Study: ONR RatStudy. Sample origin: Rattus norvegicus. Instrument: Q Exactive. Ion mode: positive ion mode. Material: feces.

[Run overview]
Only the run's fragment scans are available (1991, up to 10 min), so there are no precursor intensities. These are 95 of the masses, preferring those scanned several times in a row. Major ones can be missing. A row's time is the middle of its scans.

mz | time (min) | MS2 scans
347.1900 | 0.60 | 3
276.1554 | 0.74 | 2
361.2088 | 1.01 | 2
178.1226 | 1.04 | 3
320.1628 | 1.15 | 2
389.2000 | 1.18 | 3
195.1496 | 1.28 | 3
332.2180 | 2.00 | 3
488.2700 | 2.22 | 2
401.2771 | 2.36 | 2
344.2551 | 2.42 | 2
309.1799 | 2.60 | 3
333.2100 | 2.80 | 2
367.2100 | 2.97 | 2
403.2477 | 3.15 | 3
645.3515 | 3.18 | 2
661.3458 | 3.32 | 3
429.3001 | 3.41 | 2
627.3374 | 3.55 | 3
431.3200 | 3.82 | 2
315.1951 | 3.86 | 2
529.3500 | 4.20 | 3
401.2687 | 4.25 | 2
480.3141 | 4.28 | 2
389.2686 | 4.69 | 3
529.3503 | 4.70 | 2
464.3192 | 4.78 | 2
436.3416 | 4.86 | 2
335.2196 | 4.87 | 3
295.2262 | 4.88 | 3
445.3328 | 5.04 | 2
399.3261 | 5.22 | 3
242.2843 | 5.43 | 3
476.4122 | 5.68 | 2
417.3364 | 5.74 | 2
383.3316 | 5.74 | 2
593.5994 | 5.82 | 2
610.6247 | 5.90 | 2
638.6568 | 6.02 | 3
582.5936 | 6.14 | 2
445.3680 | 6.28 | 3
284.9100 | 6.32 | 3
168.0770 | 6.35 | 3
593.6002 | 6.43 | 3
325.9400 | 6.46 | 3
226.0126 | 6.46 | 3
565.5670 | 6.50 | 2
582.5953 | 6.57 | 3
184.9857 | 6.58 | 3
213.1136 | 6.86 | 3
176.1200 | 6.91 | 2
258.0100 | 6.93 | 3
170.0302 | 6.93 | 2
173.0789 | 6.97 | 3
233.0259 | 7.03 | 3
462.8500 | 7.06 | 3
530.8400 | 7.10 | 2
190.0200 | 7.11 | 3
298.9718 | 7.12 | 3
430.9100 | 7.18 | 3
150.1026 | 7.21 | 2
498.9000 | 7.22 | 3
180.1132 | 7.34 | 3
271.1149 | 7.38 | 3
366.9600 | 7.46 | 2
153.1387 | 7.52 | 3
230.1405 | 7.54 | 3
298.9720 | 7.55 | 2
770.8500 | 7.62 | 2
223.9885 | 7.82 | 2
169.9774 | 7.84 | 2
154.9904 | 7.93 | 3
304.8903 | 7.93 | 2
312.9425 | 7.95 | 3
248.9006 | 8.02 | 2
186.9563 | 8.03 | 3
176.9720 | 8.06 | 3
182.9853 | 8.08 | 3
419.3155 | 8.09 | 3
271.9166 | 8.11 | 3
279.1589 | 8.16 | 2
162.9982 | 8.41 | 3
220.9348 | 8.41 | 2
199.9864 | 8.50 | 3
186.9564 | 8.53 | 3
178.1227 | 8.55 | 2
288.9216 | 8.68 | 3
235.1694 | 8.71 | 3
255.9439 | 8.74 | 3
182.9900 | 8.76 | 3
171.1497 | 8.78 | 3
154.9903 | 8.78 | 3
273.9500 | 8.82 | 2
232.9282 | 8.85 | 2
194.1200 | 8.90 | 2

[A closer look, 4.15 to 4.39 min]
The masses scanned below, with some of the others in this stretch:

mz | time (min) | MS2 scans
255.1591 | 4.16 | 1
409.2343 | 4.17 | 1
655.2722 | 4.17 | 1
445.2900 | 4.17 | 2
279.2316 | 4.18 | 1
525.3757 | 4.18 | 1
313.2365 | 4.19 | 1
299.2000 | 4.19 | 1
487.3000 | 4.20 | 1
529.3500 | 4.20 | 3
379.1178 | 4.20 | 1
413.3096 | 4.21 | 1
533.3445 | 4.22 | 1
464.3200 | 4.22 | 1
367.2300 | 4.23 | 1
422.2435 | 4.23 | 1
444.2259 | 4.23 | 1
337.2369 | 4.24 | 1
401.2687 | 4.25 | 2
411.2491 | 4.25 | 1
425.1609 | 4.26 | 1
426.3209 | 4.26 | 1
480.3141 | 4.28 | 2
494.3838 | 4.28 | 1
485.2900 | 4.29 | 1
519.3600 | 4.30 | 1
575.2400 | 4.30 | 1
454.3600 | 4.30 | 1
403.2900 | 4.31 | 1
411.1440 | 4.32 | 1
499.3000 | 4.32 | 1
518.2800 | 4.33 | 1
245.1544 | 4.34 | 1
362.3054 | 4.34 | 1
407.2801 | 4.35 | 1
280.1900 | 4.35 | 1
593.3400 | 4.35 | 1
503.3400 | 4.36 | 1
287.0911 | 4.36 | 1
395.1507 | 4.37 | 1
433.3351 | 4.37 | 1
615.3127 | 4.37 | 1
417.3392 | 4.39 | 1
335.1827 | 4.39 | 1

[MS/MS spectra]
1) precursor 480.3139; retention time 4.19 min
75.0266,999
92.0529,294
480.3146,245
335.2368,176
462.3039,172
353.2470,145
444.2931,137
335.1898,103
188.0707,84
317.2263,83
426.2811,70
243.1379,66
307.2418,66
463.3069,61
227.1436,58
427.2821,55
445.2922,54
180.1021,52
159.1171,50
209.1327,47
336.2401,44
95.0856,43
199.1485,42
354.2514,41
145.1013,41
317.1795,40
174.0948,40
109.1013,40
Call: Composition C27H46NO4S+; not identified further. Likely class: Steroids and steroid derivatives.
Peaks: 75.0266 C3H7S+; 92.0529 C3H10NS+; 95.0856 C7H11+; 145.1013 C11H13+; 159.1171 C12H15+; 174.0948 C8H16NOS+; 180.1021 C10H14NO2+; 188.0707 C11H10NO2+; 199.1485 C15H19+; 209.1327 C16H17+; 227.1436 C16H19O+; 243.1379 C16H19O2+; 317.1795 C16H29O4S+; 317.2263 C24H29+; 335.1898 C19H29NO2S+•; 335.2368 C24H31O+; 353.2470 C24H33O2+; 426.2811 C27H40NOS+ (loss of 3 H2O); 444.2931 C27H42NO2S+ (loss of 2 H2O); 462.3039 C27H44NO3S+ (loss of H2O); 480.3146 C27H46NO4S+ (precursor)

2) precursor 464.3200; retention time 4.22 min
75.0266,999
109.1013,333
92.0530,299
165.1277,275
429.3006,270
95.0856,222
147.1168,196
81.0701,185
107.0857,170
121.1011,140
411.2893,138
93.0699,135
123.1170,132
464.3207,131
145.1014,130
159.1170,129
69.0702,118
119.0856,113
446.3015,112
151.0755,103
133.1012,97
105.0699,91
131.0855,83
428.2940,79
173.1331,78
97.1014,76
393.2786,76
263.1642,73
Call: Ion formula probably C27H46NO3S+. A better scan would help confirm this.
Peaks: 69.0702 C5H9+; 75.0266 C3H7S+; 81.0701 C6H9+; 92.0530 C3H10NS+; 93.0699 C7H9+; 95.0856 C7H11+; 97.1014 C7H13+; 105.0699 C8H9+; 107.0857 C8H11+; 109.1013 C8H13+; 119.0856 C9H11+; 121.1011 C9H13+; 123.1170 C9H15+; 131.0855 C10H11+; 133.1012 C10H13+; 145.1014 C11H13+; 147.1168 C11H15+; 151.0755 C9H11O2+; 159.1170 C12H15+; 165.1277 C11H17O+; 173.1331 C13H17+; 263.1642 C16H23O3+; 464.3207 C27H46NO3S+ (precursor)

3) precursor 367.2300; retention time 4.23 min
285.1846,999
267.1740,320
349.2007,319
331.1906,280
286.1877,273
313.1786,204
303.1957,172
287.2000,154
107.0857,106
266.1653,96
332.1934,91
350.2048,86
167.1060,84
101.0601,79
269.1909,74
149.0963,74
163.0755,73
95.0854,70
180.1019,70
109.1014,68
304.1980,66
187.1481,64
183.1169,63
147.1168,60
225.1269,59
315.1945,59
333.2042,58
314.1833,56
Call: Ion C20H32NO5+, likely [M+NH4]+ of C20H28O5; structure open. The selected precursor is its M+1 isotope peak.

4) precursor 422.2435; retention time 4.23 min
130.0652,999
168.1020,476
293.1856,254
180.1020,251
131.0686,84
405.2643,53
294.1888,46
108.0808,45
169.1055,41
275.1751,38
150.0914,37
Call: Ion C25H32N3O3+, likely [M+H]+ of C25H31N3O3; structure open.
Peaks: 108.0808 C7H10N+; 130.0652 C9H8N+; 168.1020 C9H14NO2+; 180.1020 C10H14NO2+; 293.1856 C16H25N2O3+

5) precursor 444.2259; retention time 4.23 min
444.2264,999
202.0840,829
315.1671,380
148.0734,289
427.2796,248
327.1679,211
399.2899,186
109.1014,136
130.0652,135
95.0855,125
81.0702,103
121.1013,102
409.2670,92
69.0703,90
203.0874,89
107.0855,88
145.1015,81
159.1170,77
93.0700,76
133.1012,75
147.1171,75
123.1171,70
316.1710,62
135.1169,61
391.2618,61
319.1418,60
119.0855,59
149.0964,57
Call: Elutes with scan 4, and the two masses fit one molecule, C25H31N3O3, as [M+H]+ there and [M+Na]+ here. That would make the ion C25H31N3NaO3+.
Peaks: 69.0703 C5H9+; 81.0702 C6H9+; 93.0700 C7H9+; 95.0855 C7H11+; 107.0855 C8H11+; 109.1014 C8H13+; 119.0855 C9H11+; 121.1013 C9H13+; 123.1171 C9H15+; 130.0652 C9H8N+; 133.1012 C10H13+; 135.1169 C10H15+; 145.1015 C11H13+; 147.1171 C11H15+; 148.0734 C7H11NNaO+; 149.0964 C10H13O+; 159.1170 C12H15+; 202.0840 C10H13NNaO2+; 315.1671 C16H24N2NaO3+; 319.1418 C18H20N2NaO2+; 327.1679 C17H24N2NaO3+; 444.2264 C25H31N3NaO3+ (precursor)

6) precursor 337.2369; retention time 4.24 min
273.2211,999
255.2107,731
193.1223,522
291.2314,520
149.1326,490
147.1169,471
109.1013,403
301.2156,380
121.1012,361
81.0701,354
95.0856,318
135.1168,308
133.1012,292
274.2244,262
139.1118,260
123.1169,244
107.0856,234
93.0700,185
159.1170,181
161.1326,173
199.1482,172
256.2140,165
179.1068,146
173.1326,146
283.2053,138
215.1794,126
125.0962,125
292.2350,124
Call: Ion C20H33O4+, likely [M+H]+ of C20H32O4; structure open.
Peaks: 81.0701 C6H9+; 93.0700 C7H9+; 95.0856 C7H11+; 107.0856 C8H11+; 109.1013 C8H13+; 121.1012 C9H13+; 123.1169 C9H15+; 125.0962 C8H13O+; 133.1012 C10H13+; 135.1168 C10H15+; 139.1118 C9H15O+; 147.1169 C11H15+; 149.1326 C11H17+; 159.1170 C12H15+; 161.1326 C12H17+; 173.1326 C13H17+; 179.1068 C11H15O2+; 193.1223 C12H17O2+; 215.1794 C16H23+; 255.2107 C19H27+; 273.2211 C19H29O+ (loss of CH2O2 + H2O); 283.2053 C20H27O+ (loss of 3 H2O); 291.2314 C19H31O2+ (loss of CH2O2); 301.2156 C20H29O2+ (loss of 2 H2O)

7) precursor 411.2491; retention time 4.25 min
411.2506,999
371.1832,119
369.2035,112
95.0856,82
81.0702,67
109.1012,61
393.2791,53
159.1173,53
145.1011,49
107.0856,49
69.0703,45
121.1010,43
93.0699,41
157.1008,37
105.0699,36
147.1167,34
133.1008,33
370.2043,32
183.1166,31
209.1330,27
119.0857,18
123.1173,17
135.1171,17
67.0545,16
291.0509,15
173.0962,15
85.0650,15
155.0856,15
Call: Ion C24H36NaO4+, likely [M+Na]+ of C24H36O4; structure open.
Peaks: 67.0545 C5H7+; 69.0703 C5H9+; 81.0702 C6H9+; 85.0650 C5H9O+; 93.0699 C7H9+; 95.0856 C7H11+; 105.0699 C8H9+; 107.0856 C8H11+; 109.1012 C8H13+; 119.0857 C9H11+; 121.1010 C9H13+; 123.1173 C9H15+; 133.1008 C10H13+; 135.1171 C10H15+; 145.1011 C11H13+; 147.1167 C11H15+; 155.0856 C12H11+; 157.1008 C12H13+; 159.1173 C12H15+; 173.0962 C12H13O+; 183.1166 C14H15+; 209.1330 C16H17+; 369.2035 C21H30NaO4+ (loss of C3H6); 411.2506 C24H36NaO4+ (precursor)

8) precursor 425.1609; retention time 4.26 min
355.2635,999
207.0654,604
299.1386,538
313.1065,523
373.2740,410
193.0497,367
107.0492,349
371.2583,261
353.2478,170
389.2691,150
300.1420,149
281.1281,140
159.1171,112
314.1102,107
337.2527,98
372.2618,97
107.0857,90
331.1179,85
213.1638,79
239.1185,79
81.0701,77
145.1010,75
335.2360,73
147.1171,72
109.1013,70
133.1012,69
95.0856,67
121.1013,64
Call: Small ions: 159.1171 C12H15+, 147.1171 C11H15+, 145.1010 C11H13+, 133.1012 C10H13+, 121.1013 C9H13+, 109.1013 C8H13+, 107.0857 C8H11+, 95.0856 C7H11+, 81.0701 C6H9+.

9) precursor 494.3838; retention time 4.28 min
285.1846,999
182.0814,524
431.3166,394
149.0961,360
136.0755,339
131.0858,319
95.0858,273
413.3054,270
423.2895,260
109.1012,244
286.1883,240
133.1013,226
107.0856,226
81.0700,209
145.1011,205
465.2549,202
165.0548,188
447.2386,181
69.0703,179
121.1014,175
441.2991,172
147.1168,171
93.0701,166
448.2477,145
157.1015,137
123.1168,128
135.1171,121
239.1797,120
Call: Small ions: 157.1015 C12H13+, 147.1168 C11H15+, 145.1011 C11H13+, 135.1171 C10H15+, 133.1013 C10H13+, 131.0858 C10H11+, 123.1168 C9H15+, 121.1014 C9H13+, 109.1012 C8H13+, 107.0856 C8H11+, 95.0858 C7H11+, 93.0701 C7H9+, 81.0700 C6H9+, 69.0703 C5H9+. Ranked ion formulas (unconfirmed): C29H52NO5+ 0.26.

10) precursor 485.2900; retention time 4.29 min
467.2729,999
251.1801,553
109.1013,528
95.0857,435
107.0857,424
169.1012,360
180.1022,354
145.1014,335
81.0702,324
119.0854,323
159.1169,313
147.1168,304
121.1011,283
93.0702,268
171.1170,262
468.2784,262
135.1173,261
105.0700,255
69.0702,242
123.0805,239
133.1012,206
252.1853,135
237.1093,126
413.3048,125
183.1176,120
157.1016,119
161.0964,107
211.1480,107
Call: Small ions: 171.1170 C13H15+, 169.1012 C13H13+, 159.1169 C12H15+, 157.1016 C12H13+, 147.1168 C11H15+, 145.1014 C11H13+, 135.1173 C10H15+, 133.1012 C10H13+, 121.1011 C9H13+, 119.0854 C9H11+, 109.1013 C8H13+, 107.0857 C8H11+, 105.0700 C8H9+, 95.0857 C7H11+, 93.0702 C7H9+, 81.0702 C6H9+, 69.0702 C5H9+.

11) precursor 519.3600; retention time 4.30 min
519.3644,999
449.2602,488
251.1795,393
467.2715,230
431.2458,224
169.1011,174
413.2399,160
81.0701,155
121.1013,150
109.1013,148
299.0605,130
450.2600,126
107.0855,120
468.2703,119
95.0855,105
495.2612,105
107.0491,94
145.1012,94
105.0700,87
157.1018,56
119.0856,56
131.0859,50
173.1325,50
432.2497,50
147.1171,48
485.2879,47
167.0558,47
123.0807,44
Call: Small ions: 173.1325 C13H17+, 169.1011 C13H13+, 157.1018 C12H13+, 147.1171 C11H15+, 145.1012 C11H13+, 131.0859 C10H11+, 121.1013 C9H13+, 119.0856 C9H11+, 109.1013 C8H13+, 107.0855 C8H11+, 105.0700 C8H9+, 95.0855 C7H11+, 81.0701 C6H9+.

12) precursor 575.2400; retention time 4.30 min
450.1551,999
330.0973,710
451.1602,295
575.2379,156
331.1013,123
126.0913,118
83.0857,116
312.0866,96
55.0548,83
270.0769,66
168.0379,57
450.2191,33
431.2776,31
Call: Small ions: 83.0857 C6H11+, 55.0548 C4H7+.

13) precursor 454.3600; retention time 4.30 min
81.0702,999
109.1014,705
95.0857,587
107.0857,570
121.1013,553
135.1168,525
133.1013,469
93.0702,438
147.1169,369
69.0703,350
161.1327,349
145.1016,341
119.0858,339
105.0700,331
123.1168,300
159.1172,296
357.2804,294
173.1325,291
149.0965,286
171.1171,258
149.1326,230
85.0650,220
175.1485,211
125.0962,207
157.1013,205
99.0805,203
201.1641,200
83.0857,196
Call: Small ions: 173.1325 C13H17+, 171.1171 C13H15+, 161.1327 C12H17+, 159.1172 C12H15+, 157.1013 C12H13+, 149.1326 C11H17+, 149.0965 C10H13O+, 147.1169 C11H15+, 145.1016 C11H13+, 135.1168 C10H15+, 133.1013 C10H13+, 123.1168 C9H15+, 121.1013 C9H13+, 119.0858 C9H11+, 109.1014 C8H13+, 107.0857 C8H11+, 105.0700 C8H9+, 95.0857 C7H11+, 93.0702 C7H9+, 83.0857 C6H11+, 81.0702 C6H9+, 69.0703 C5H9+.

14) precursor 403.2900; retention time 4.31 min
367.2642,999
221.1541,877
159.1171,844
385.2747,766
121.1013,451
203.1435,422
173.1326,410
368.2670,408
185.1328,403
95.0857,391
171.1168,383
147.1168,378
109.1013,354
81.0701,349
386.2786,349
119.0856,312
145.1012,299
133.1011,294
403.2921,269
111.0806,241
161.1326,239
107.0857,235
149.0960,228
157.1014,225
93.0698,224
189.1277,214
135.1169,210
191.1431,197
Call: Small ions: 173.1326 C13H17+, 171.1168 C13H15+, 161.1326 C12H17+, 159.1171 C12H15+, 157.1014 C12H13+, 147.1168 C11H15+, 145.1012 C11H13+, 135.1169 C10H15+, 133.1011 C10H13+, 121.1013 C9H13+, 119.0856 C9H11+, 109.1013 C8H13+, 107.0857 C8H11+, 95.0857 C7H11+, 93.0698 C7H9+, 81.0701 C6H9+.

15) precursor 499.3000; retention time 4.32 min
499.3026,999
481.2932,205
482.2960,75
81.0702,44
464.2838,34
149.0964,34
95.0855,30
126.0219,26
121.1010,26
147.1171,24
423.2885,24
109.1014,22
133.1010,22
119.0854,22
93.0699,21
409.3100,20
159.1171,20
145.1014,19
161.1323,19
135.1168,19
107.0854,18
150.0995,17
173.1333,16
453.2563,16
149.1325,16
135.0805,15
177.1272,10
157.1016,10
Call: Ion C28H44NaO6+, likely [M+Na]+ of C28H44O6; structure open.
Peaks: 81.0702 C6H9+; 93.0699 C7H9+; 95.0855 C7H11+; 107.0854 C8H11+; 109.1014 C8H13+; 119.0854 C9H11+; 121.1010 C9H13+; 133.1010 C10H13+; 135.0805 C9H11O+; 135.1168 C10H15+; 145.1014 C11H13+; 147.1171 C11H15+; 149.0964 C10H13O+; 149.1325 C11H17+; 157.1016 C12H13+; 159.1171 C12H15+; 161.1323 C12H17+; 173.1333 C13H17+; 177.1272 C12H17O+; 481.2932 C28H42NaO5+ (loss of H2O); 499.3026 C28H44NaO6+ (precursor)

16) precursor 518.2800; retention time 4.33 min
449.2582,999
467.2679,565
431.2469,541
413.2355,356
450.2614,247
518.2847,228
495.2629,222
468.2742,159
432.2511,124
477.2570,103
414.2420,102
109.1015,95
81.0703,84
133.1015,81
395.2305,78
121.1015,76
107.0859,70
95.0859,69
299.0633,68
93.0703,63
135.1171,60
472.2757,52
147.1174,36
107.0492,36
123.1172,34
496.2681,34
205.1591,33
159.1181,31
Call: Ion formula probably C21H44NO13+. The call may need more than this one scan.

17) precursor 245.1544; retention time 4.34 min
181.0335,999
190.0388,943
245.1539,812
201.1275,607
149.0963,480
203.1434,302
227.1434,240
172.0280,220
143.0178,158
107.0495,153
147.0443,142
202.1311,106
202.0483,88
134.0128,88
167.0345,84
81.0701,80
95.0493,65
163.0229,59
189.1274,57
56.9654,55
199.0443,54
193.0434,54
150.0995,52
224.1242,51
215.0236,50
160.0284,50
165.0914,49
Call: Ion formula probably C16H21O2+. A better scan would help confirm this.

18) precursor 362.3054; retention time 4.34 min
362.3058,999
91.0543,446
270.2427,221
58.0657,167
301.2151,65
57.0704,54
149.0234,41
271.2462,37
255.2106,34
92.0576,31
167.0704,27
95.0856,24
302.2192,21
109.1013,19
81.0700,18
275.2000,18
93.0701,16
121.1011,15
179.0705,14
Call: [M]+ of C23H40NO2; probably C[N+](C)(CCCCCCCCCCCCCC(=O)O)Cc1ccccc1 or a near isomer. Likely class: Benzene and substituted derivatives.
Peaks: 57.0704 C4H9+; 58.0657 C3H8N+; 81.0700 C6H9+; 91.0543 C7H7+; 95.0856 C7H11+; 109.1013 C8H13+; 270.2427 C16H32NO2+ (loss of C7H8); 275.2000 C18H27O2+ (loss of C5H13N); 362.3058 C23H40NO2+ (precursor)

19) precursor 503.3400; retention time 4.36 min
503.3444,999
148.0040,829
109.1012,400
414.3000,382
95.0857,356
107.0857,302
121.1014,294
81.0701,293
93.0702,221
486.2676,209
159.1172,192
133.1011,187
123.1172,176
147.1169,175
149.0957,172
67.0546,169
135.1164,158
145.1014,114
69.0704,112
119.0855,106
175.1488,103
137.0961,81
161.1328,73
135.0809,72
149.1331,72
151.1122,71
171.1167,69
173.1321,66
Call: Small ions: 173.1321 C13H17+, 171.1167 C13H15+, 161.1328 C12H17+, 159.1172 C12H15+, 151.1122 C10H15O+, 149.1331 C11H17+, 147.1169 C11H15+, 145.1014 C11H13+, 135.1164 C10H15+, 135.0809 C9H11O+, 133.1011 C10H13+, 123.1172 C9H15+, 121.1014 C9H13+, 119.0855 C9H11+, 109.1012 C8H13+, 107.0857 C8H11+, 95.0857 C7H11+, 93.0702 C7H9+, 81.0701 C6H9+, 69.0704 C5H9+, 67.0546 C5H7+.

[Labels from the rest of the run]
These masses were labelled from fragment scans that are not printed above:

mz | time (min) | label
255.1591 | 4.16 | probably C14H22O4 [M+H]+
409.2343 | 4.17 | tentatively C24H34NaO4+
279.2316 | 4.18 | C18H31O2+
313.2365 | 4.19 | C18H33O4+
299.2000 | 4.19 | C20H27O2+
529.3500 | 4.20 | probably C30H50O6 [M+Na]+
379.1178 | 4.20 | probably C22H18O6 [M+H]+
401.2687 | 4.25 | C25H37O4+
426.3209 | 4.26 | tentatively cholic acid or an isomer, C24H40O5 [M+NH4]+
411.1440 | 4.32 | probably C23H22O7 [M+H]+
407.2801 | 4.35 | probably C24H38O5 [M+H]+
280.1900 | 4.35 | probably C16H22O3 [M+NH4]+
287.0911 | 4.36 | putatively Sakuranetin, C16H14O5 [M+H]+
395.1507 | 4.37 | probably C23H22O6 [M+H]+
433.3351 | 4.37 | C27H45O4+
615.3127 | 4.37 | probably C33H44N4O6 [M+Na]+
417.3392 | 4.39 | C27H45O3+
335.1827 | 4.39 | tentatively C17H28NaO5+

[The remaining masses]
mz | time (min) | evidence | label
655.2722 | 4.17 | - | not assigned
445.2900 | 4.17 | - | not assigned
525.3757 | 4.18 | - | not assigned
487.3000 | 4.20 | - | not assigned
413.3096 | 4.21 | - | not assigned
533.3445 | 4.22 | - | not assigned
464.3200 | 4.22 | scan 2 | tentatively C27H46NO3S+
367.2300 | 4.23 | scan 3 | perhaps an isotope peak of C20H32NO5+
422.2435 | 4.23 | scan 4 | probably C25H31N3O3 [M+H]+
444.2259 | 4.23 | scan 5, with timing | probably [M+Na]+ of the molecule that gives 422.2435 (C25H31N3O3)
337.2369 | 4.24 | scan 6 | probably C20H32O4 [M+H]+
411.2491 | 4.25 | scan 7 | probably C24H36O4 [M+Na]+
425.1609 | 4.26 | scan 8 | not assigned
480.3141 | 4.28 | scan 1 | C27H46NO4S+
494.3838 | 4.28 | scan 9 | not assigned
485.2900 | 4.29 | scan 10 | not assigned
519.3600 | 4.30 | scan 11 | not assigned
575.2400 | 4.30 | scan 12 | not assigned
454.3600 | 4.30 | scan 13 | not assigned
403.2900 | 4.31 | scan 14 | not assigned
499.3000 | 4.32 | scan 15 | probably C28H44O6 [M+Na]+
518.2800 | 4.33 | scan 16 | tentatively C21H44NO13+
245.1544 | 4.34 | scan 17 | tentatively C16H21O2+
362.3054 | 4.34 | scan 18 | likely C[N+](C)(CCCCCCCCCCCCCC(=O)O)Cc1ccccc1 or an isomer, C23H40NO2 [M]+
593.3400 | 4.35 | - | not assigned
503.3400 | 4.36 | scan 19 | not assigned

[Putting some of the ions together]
- At 4.23 min, 2 masses probably come from one molecule, C25H31N3O3: 422.2435 [M+H]+ and 444.2259 [M+Na]+.